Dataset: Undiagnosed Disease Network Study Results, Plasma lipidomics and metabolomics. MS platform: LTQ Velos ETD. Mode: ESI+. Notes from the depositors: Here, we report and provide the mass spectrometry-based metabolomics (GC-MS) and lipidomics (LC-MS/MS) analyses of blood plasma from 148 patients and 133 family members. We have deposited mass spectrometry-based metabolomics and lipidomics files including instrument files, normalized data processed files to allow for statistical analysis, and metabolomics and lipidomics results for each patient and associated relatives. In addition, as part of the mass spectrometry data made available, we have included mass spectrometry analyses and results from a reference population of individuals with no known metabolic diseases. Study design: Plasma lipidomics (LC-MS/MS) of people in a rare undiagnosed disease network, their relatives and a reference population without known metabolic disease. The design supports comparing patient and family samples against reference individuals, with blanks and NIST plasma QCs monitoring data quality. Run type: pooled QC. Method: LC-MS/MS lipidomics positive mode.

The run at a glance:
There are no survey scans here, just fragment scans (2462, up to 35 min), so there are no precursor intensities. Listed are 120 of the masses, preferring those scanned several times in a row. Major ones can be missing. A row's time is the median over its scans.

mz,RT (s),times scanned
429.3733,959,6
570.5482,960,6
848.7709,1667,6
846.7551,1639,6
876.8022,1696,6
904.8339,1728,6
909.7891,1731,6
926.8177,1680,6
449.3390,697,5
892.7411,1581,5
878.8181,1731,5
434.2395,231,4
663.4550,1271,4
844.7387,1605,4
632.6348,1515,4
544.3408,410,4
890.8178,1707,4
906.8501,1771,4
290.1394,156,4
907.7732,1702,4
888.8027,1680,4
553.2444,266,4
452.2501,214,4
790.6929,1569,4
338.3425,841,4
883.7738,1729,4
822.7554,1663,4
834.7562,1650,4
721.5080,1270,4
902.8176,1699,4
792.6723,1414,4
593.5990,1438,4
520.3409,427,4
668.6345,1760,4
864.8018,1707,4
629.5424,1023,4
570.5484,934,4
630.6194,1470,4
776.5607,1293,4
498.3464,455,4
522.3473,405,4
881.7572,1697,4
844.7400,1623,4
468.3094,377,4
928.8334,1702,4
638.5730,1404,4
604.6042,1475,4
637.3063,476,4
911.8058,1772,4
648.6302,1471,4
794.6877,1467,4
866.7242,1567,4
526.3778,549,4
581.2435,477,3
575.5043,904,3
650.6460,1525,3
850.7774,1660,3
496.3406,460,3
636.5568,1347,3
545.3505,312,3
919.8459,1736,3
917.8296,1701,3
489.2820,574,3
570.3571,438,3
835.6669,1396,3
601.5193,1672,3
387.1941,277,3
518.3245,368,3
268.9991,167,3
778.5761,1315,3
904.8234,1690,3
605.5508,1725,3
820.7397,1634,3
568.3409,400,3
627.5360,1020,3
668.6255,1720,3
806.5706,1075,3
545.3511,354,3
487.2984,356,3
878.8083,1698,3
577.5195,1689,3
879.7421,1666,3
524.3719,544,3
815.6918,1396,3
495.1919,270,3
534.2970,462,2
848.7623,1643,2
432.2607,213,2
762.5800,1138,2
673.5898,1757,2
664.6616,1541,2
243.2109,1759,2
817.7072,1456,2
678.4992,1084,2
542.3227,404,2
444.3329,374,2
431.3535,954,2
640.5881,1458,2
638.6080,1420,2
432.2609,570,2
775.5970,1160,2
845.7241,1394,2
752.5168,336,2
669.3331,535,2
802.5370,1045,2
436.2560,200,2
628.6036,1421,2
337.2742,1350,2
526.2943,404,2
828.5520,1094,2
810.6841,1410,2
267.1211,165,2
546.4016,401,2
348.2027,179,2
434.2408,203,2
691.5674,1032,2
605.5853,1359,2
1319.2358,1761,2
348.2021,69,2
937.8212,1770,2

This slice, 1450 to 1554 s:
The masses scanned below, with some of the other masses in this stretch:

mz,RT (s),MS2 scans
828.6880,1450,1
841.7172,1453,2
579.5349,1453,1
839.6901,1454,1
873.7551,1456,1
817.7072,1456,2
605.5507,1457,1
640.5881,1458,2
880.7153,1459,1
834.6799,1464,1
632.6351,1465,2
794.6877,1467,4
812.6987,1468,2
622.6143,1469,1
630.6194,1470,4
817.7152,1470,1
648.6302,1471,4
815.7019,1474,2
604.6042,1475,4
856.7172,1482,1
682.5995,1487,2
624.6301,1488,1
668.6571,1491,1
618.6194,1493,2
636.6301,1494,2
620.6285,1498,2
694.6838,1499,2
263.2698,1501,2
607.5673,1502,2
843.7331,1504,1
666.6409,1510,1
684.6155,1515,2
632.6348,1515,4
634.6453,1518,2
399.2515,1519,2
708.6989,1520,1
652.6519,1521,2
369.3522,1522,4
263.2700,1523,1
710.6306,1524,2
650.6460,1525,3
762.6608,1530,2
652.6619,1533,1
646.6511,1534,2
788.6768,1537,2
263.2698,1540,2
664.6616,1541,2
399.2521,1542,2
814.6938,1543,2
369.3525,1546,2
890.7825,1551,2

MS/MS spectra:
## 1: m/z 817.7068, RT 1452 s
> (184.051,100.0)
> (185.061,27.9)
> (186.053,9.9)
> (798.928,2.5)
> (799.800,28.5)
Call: Best ion formula, uncertain: C47H96N2O6P+. What was isolated is the M+2 isotope of that ion.

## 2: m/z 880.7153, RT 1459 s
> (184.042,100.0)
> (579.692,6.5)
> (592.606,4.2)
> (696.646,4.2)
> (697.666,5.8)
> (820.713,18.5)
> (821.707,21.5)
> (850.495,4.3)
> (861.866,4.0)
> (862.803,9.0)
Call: The ion is C52H99NO7P+. A better scan would help confirm this.

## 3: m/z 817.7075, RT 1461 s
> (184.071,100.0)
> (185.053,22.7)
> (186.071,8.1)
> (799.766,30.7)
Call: Best ion formula, uncertain: C47H96N2O6P+. What was isolated is the M+2 isotope of that ion.

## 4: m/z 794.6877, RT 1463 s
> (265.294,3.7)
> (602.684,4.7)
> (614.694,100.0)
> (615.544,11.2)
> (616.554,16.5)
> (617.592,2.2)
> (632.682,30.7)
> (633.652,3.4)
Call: The ion is C48H92NO7+. A better scan would help confirm this.

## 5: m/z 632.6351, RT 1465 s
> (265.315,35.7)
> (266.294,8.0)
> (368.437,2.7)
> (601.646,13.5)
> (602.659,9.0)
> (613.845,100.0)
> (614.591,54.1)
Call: The ion is C42H82NO2+. A better scan would help confirm this. Some main peaks are unassigned, so the spectrum may be mixed.

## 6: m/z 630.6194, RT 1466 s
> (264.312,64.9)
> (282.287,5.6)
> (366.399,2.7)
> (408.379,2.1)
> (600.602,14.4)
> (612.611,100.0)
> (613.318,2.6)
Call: Best ion formula, uncertain: C42H80NO2+.
Peak formulas, by exact mass: 612.611 C42H78NO+ loss of H2O

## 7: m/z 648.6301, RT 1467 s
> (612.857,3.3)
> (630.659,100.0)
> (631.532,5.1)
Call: Reads as inorganic or metal-containing ion.

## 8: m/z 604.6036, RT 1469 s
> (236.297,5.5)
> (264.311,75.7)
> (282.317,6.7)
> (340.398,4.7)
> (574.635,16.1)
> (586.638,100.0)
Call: Best ion formula, uncertain: C40H78NO2+. A better scan would help confirm this. Some main peaks are unassigned, so the spectrum may be mixed.

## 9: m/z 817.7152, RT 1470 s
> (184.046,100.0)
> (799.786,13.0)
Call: Best ion formula, uncertain: C47H98N2O6P+. A better scan would help confirm this.

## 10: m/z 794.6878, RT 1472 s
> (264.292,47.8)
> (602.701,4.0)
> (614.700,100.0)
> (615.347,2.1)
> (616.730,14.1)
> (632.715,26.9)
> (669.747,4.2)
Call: The ion is C48H92NO7+. A better scan would help confirm this. Some main peaks are unassigned, so the spectrum may be mixed.

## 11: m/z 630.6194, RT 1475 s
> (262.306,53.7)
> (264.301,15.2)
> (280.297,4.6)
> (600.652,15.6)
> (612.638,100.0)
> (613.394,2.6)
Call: The ion is C42H80NO2+. A better scan would help confirm this. Some main peaks are unassigned, so the spectrum may be mixed.

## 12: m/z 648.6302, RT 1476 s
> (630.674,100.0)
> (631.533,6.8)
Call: The ion is C42H82NO3+. A better scan would help confirm this. Some main peaks are unassigned, so the spectrum may be mixed.

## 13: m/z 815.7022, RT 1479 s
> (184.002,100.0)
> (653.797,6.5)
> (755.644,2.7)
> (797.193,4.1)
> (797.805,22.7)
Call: Likely the lipid SM 42:1;O2 (C47H95N2O6P, [M+H]+). A better scan would help confirm this.
Peak formulas, by exact mass: 184.002 C3H7NO6P+

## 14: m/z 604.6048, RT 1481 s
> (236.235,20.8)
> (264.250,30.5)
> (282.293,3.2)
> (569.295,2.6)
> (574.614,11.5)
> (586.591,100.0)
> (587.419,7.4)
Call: The ion is C40H78NO2+. A better scan would help confirm this.

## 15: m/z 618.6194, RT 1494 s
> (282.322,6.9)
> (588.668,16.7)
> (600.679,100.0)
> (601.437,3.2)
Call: The ion is C41H80NO2+. A better scan would help confirm this. Some main peaks are unassigned, so the spectrum may be mixed.

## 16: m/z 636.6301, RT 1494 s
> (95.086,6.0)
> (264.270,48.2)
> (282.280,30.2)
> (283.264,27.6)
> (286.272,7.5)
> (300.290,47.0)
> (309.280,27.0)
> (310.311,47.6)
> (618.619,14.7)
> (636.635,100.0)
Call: The fragments point to ceramide: Cer 18:1;O2/23:0, C41H81NO3, [M+H]+.
Peak formulas, by exact mass: 636.635 C41H82NO3+ (precursor); 618.619 C41H80NO2+ loss of H2O; 310.311 C20H40NO+; 309.280 C20H37O2+; 300.290 C18H38NO2+; 283.264 C18H35O2+; 282.280 C18H36NO+; 264.270 C18H34N+; 95.086 C7H11+

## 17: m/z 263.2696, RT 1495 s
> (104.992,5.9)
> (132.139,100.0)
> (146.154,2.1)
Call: Best ion formula, uncertain: C14H35N2O2+.
Peak formulas, by exact mass: 132.139 C7H18NO+

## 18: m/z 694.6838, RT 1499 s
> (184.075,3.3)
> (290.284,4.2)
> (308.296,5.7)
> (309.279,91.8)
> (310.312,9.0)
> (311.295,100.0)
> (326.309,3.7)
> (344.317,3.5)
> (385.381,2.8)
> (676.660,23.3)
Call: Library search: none. Formula candidates: C43H88N3O3+ 0.43.

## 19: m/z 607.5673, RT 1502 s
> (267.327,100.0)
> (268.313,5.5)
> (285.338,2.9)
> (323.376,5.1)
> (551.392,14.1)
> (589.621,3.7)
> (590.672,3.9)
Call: The ion is C39H75O4+. A better scan would help confirm this.

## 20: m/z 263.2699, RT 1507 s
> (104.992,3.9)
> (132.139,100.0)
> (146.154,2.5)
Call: Best ion formula, uncertain: C14H35N2O2+.
Peak formulas, by exact mass: 132.139 C7H18NO+

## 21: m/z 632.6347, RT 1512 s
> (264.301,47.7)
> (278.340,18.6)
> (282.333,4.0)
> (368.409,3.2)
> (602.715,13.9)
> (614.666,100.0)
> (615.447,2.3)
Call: The ion is C42H82NO2+. A better scan would help confirm this. Some main peaks are unassigned, so the spectrum may be mixed.

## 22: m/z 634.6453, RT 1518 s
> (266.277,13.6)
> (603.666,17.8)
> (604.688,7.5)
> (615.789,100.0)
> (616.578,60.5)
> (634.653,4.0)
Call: Reads as inorganic or metal-containing ion.

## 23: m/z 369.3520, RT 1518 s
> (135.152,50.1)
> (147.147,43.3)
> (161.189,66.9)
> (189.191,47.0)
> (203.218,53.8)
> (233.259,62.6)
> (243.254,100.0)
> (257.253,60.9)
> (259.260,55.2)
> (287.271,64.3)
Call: The ion is C27H45+. A better scan would help confirm this.

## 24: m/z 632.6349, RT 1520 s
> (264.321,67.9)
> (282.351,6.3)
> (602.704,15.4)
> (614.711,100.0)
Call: Best ion formula, uncertain: C42H82NO2+. A better scan would help confirm this. Some main peaks are unassigned, so the spectrum may be mixed.

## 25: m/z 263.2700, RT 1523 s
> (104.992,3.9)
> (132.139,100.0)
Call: Best ion formula, uncertain: C14H35N2O2+.
Peak formulas, by exact mass: 132.139 C7H18NO+

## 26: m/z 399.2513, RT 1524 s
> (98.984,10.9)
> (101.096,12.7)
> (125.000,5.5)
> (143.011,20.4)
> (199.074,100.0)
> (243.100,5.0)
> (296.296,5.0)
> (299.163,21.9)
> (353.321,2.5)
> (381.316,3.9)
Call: Level 3: C18H39O7P | [M+H]+ | Tri(butoxyethyl)phosphate or isomer | CCCCOCCOP(=O)(OCCOCCCC)OCCOCCCC. Belongs to Organic acids and derivatives > Organic phosphoric acids and derivatives.
Peak formulas, by exact mass: 299.163 C12H28O6P+; 243.100 C8H20O6P+; 199.074 C6H16O5P+; 143.011 C2H8O5P+; 125.000 C2H6O4P+; 101.096 C6H13O+; 98.984 H4O4P+

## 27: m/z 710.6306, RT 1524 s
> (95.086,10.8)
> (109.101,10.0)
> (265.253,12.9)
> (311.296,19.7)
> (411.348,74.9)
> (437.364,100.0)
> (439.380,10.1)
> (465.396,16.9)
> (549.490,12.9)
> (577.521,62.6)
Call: triacylglycerol; TG 40:1; C43H80O6; [M+NH4]+.
Peak formulas, by exact mass: 577.521 C37H69O4+; 549.490 C35H65O4+; 465.396 C29H53O4+; 439.380 C27H51O4+; 437.364 C27H49O4+; 411.348 C25H47O4+; 311.296 C20H39O2+; 265.253 C18H33O+; 109.101 C8H13+; 95.086 C7H11+

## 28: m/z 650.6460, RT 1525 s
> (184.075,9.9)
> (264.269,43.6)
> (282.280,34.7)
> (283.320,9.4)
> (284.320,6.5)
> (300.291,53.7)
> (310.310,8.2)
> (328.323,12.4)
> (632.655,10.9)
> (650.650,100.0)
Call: Level 3: Cer 18:1;O2/24:0 | C42H83NO3 | [M+H]+.
Peak formulas, by exact mass: 650.650 C42H84NO3+ (precursor); 328.323 C20H42NO2+; 310.310 C20H40NO+; 300.291 C18H38NO2+; 282.280 C18H36NO+; 264.269 C18H34N+

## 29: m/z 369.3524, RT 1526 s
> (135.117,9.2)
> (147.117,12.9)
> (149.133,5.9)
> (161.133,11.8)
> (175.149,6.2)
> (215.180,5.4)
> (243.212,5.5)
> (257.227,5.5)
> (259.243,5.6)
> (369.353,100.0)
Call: The ion is C27H45+. Class: Steroids and steroid derivatives.
Peak formulas, by exact mass: 369.353 C27H45+ (precursor); 259.243 C19H31+; 257.227 C19H29+; 243.212 C18H27+; 215.180 C16H23+; 175.149 C13H19+; 161.133 C12H17+; 149.133 C11H17+; 147.117 C11H15+; 135.117 C10H15+

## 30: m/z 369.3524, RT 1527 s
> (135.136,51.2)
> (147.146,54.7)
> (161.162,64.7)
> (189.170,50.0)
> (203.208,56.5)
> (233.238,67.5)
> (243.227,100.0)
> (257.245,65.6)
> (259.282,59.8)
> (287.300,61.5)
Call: The ion is C27H45+. A better scan would help confirm this. Some main peaks are unassigned, so the spectrum may be mixed.

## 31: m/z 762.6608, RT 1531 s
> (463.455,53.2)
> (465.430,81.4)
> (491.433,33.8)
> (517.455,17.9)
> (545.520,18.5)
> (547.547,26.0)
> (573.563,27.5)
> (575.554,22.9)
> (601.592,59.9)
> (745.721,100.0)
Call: Best ion formula, uncertain: C47H88NO6+. A better scan would help confirm this.
Peak formulas, by exact mass: 601.592 C41H77O2+; 573.563 C39H73O2+; 547.547 C37H71O2+; 545.520 C36H67NO2+•; 491.433 C28H59O6+; 465.430 C30H57O3+

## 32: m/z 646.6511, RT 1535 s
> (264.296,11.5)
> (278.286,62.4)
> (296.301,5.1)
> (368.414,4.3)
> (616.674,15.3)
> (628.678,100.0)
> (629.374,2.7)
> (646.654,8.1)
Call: Best ion formula, uncertain: C43H84NO2+. A better scan would help confirm this. Some main peaks are unassigned, so the spectrum may be mixed.

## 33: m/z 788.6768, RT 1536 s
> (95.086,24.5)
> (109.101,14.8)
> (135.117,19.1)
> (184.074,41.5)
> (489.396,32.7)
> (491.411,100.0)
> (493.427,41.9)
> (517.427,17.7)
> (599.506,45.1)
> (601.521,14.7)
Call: Lipid: TG 46:4 (C49H86O6, [M+NH4]+).
Peak formulas, by exact mass: 601.521 C39H69O4+; 599.506 C39H67O4+; 517.427 C33H57O4+; 493.427 C31H57O4+; 491.411 C31H55O4+; 489.396 C31H53O4+; 135.117 C10H15+; 109.101 C8H13+; 95.086 C7H11+

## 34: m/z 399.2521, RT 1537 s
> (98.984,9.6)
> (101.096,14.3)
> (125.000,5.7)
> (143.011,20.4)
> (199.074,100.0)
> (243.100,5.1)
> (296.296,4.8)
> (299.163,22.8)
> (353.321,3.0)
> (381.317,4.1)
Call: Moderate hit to Tri(butoxyethyl)phosphate, CCCCOCCOP(=O)(OCCOCCCC)OCCOCCCC; C18H39O7P as [M+H]+. The formula is firmer than the structure. Compound class: Organic acids and derivatives / Organic phosphoric acids and derivatives.
Peak formulas, by exact mass: 299.163 C12H28O6P+; 243.100 C8H20O6P+; 199.074 C6H16O5P+; 143.011 C2H8O5P+; 125.000 C2H6O4P+; 101.096 C6H13O+; 98.984 H4O4P+

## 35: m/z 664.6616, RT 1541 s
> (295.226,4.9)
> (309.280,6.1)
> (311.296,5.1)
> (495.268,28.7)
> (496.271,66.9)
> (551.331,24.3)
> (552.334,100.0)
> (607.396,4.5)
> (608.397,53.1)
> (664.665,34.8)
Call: Best ion formula, uncertain: C43H86NO3+. Some main peaks are unassigned, so the spectrum may be mixed.

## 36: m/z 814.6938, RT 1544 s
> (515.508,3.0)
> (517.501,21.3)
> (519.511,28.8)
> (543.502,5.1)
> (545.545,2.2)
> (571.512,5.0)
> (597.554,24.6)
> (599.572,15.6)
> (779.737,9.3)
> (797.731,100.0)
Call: The ion is C51H92NO6+. A better scan would help confirm this. Some main peaks are unassigned, so the spectrum may be mixed.

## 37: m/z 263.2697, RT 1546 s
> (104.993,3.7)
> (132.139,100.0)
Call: Best ion formula, uncertain: C14H35N2O2+.
Peak formulas, by exact mass: 132.139 C7H18NO+

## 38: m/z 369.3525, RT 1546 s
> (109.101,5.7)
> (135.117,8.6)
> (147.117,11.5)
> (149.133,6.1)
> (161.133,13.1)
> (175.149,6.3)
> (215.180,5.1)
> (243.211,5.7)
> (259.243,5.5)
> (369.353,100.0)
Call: The ion is C27H45+. Class: Steroids and steroid derivatives.
Peak formulas, by exact mass: 369.353 C27H45+ (precursor); 259.243 C19H31+; 243.211 C18H27+; 215.180 C16H23+; 175.149 C13H19+; 161.133 C12H17+; 149.133 C11H17+; 147.117 C11H15+; 135.117 C10H15+; 109.101 C8H13+

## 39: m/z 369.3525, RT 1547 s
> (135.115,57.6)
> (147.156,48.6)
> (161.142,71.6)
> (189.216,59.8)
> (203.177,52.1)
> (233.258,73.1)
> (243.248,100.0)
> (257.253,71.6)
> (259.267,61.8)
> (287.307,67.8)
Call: Best ion formula, uncertain: C27H45+. A better scan would help confirm this. Some main peaks are unassigned, so the spectrum may be mixed.

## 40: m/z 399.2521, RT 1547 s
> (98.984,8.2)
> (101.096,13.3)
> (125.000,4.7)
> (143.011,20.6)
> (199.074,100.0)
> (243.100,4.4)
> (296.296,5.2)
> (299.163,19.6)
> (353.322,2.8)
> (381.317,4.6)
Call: Tentative: Tri(butoxyethyl)phosphate (C18H39O7P, [M+H]+), CCCCOCCOP(=O)(OCCOCCCC)OCCOCCCC, or a close isomer. Compound class: Organic acids and derivatives / Organic phosphoric acids and derivatives.
Peak formulas, by exact mass: 299.163 C12H28O6P+; 243.100 C8H20O6P+; 199.074 C6H16O5P+; 143.011 C2H8O5P+; 125.000 C2H6O4P+; 101.096 C6H13O+; 98.984 H4O4P+

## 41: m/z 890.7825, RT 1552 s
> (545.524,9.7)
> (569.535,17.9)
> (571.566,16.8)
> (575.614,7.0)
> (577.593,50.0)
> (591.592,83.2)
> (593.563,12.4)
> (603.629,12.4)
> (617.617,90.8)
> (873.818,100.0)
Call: Best ion formula, uncertain: C55H104NO7+. A better scan would help confirm this.

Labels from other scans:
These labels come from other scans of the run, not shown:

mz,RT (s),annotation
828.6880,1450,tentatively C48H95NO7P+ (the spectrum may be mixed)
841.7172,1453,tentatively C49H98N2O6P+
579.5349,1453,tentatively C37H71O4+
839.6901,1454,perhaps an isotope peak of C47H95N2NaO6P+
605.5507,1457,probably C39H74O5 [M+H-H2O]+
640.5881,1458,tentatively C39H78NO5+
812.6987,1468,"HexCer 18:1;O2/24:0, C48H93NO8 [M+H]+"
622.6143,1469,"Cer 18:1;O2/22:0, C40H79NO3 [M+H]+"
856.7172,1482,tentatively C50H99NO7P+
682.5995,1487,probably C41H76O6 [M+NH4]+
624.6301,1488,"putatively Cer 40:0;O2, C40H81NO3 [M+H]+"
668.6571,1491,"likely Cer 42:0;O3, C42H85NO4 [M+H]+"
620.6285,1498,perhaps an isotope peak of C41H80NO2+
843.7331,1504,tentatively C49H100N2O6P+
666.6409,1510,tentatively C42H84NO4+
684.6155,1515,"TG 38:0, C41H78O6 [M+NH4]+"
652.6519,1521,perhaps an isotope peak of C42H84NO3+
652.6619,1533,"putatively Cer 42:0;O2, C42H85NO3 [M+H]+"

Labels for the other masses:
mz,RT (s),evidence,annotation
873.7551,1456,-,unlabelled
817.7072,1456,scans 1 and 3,perhaps an isotope peak of C47H96N2O6P+
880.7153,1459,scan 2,probably C52H99NO7P+
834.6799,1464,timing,probably [M+Na]+ of the molecule that gives 812.6987 (HexCer 18:1;O2/24:0)
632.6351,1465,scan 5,probably C42H82NO2+ (the spectrum may be mixed)
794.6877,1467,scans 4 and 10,probably C48H92NO7+
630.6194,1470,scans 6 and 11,tentatively C42H80NO2+
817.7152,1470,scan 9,tentatively C47H98N2O6P+
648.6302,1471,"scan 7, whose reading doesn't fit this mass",unlabelled
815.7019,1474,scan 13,"likely SM 42:1;O2, C47H95N2O6P [M+H]+"
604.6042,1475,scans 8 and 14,tentatively C40H78NO2+ (the spectrum may be mixed)
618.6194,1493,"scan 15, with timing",probably [M+H-H2O]+ of the molecule that gives 636.6301 (Cer 18:1;O2/23:0)
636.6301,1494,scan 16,"Cer 18:1;O2/23:0, C41H81NO3 [M+H]+"
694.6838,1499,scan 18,unlabelled
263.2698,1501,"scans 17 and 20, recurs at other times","tentatively C14H35N2O2+ (perhaps background, or a peak's tail)"
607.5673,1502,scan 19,probably C39H75O4+
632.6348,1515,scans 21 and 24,probably C42H82NO2+ (the spectrum may be mixed)
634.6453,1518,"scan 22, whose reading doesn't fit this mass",unlabelled
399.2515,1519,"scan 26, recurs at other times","tentatively Tri(butoxyethyl)phosphate or an isomer, C18H39O7P [M+H]+, usually a lab contaminant (perhaps background, or a peak's tail)"
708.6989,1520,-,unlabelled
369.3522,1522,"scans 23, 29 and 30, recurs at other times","probably C27H45+ (perhaps background, or a peak's tail)"
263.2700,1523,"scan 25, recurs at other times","tentatively C14H35N2O2+ (perhaps background, or a peak's tail)"
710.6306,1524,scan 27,"TG 40:1, C43H80O6 [M+NH4]+"
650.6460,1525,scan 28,"Cer 18:1;O2/24:0, C42H83NO3 [M+H]+"
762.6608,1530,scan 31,tentatively C47H88NO6+
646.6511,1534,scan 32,tentatively C43H84NO2+ (the spectrum may be mixed)
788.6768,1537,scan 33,"TG 46:4, C49H86O6 [M+NH4]+"
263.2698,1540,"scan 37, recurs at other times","tentatively C14H35N2O2+ (perhaps background, or a peak's tail)"
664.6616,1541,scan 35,tentatively C43H86NO3+ (the spectrum may be mixed)
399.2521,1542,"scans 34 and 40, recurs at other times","tentatively Tri(butoxyethyl)phosphate or an isomer, C18H39O7P [M+H]+, usually a lab contaminant (perhaps background, or a peak's tail)"
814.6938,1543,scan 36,probably C51H92NO6+ (the spectrum may be mixed)
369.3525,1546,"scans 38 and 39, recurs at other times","C27H45+ (perhaps background, or a peak's tail)"
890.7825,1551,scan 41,tentatively C55H104NO7+

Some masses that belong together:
- At 1468 s, 2 masses probably come from one molecule, HexCer 18:1;O2/24:0 (C48H93NO8): 812.6987 [M+H]+ and 834.6799 [M+Na]+.
- At 1494 s, 2 masses probably come from one molecule, Cer 18:1;O2/23:0 (C41H81NO3): 636.6301 [M+H]+ and 618.6194 [M+H-H2O]+.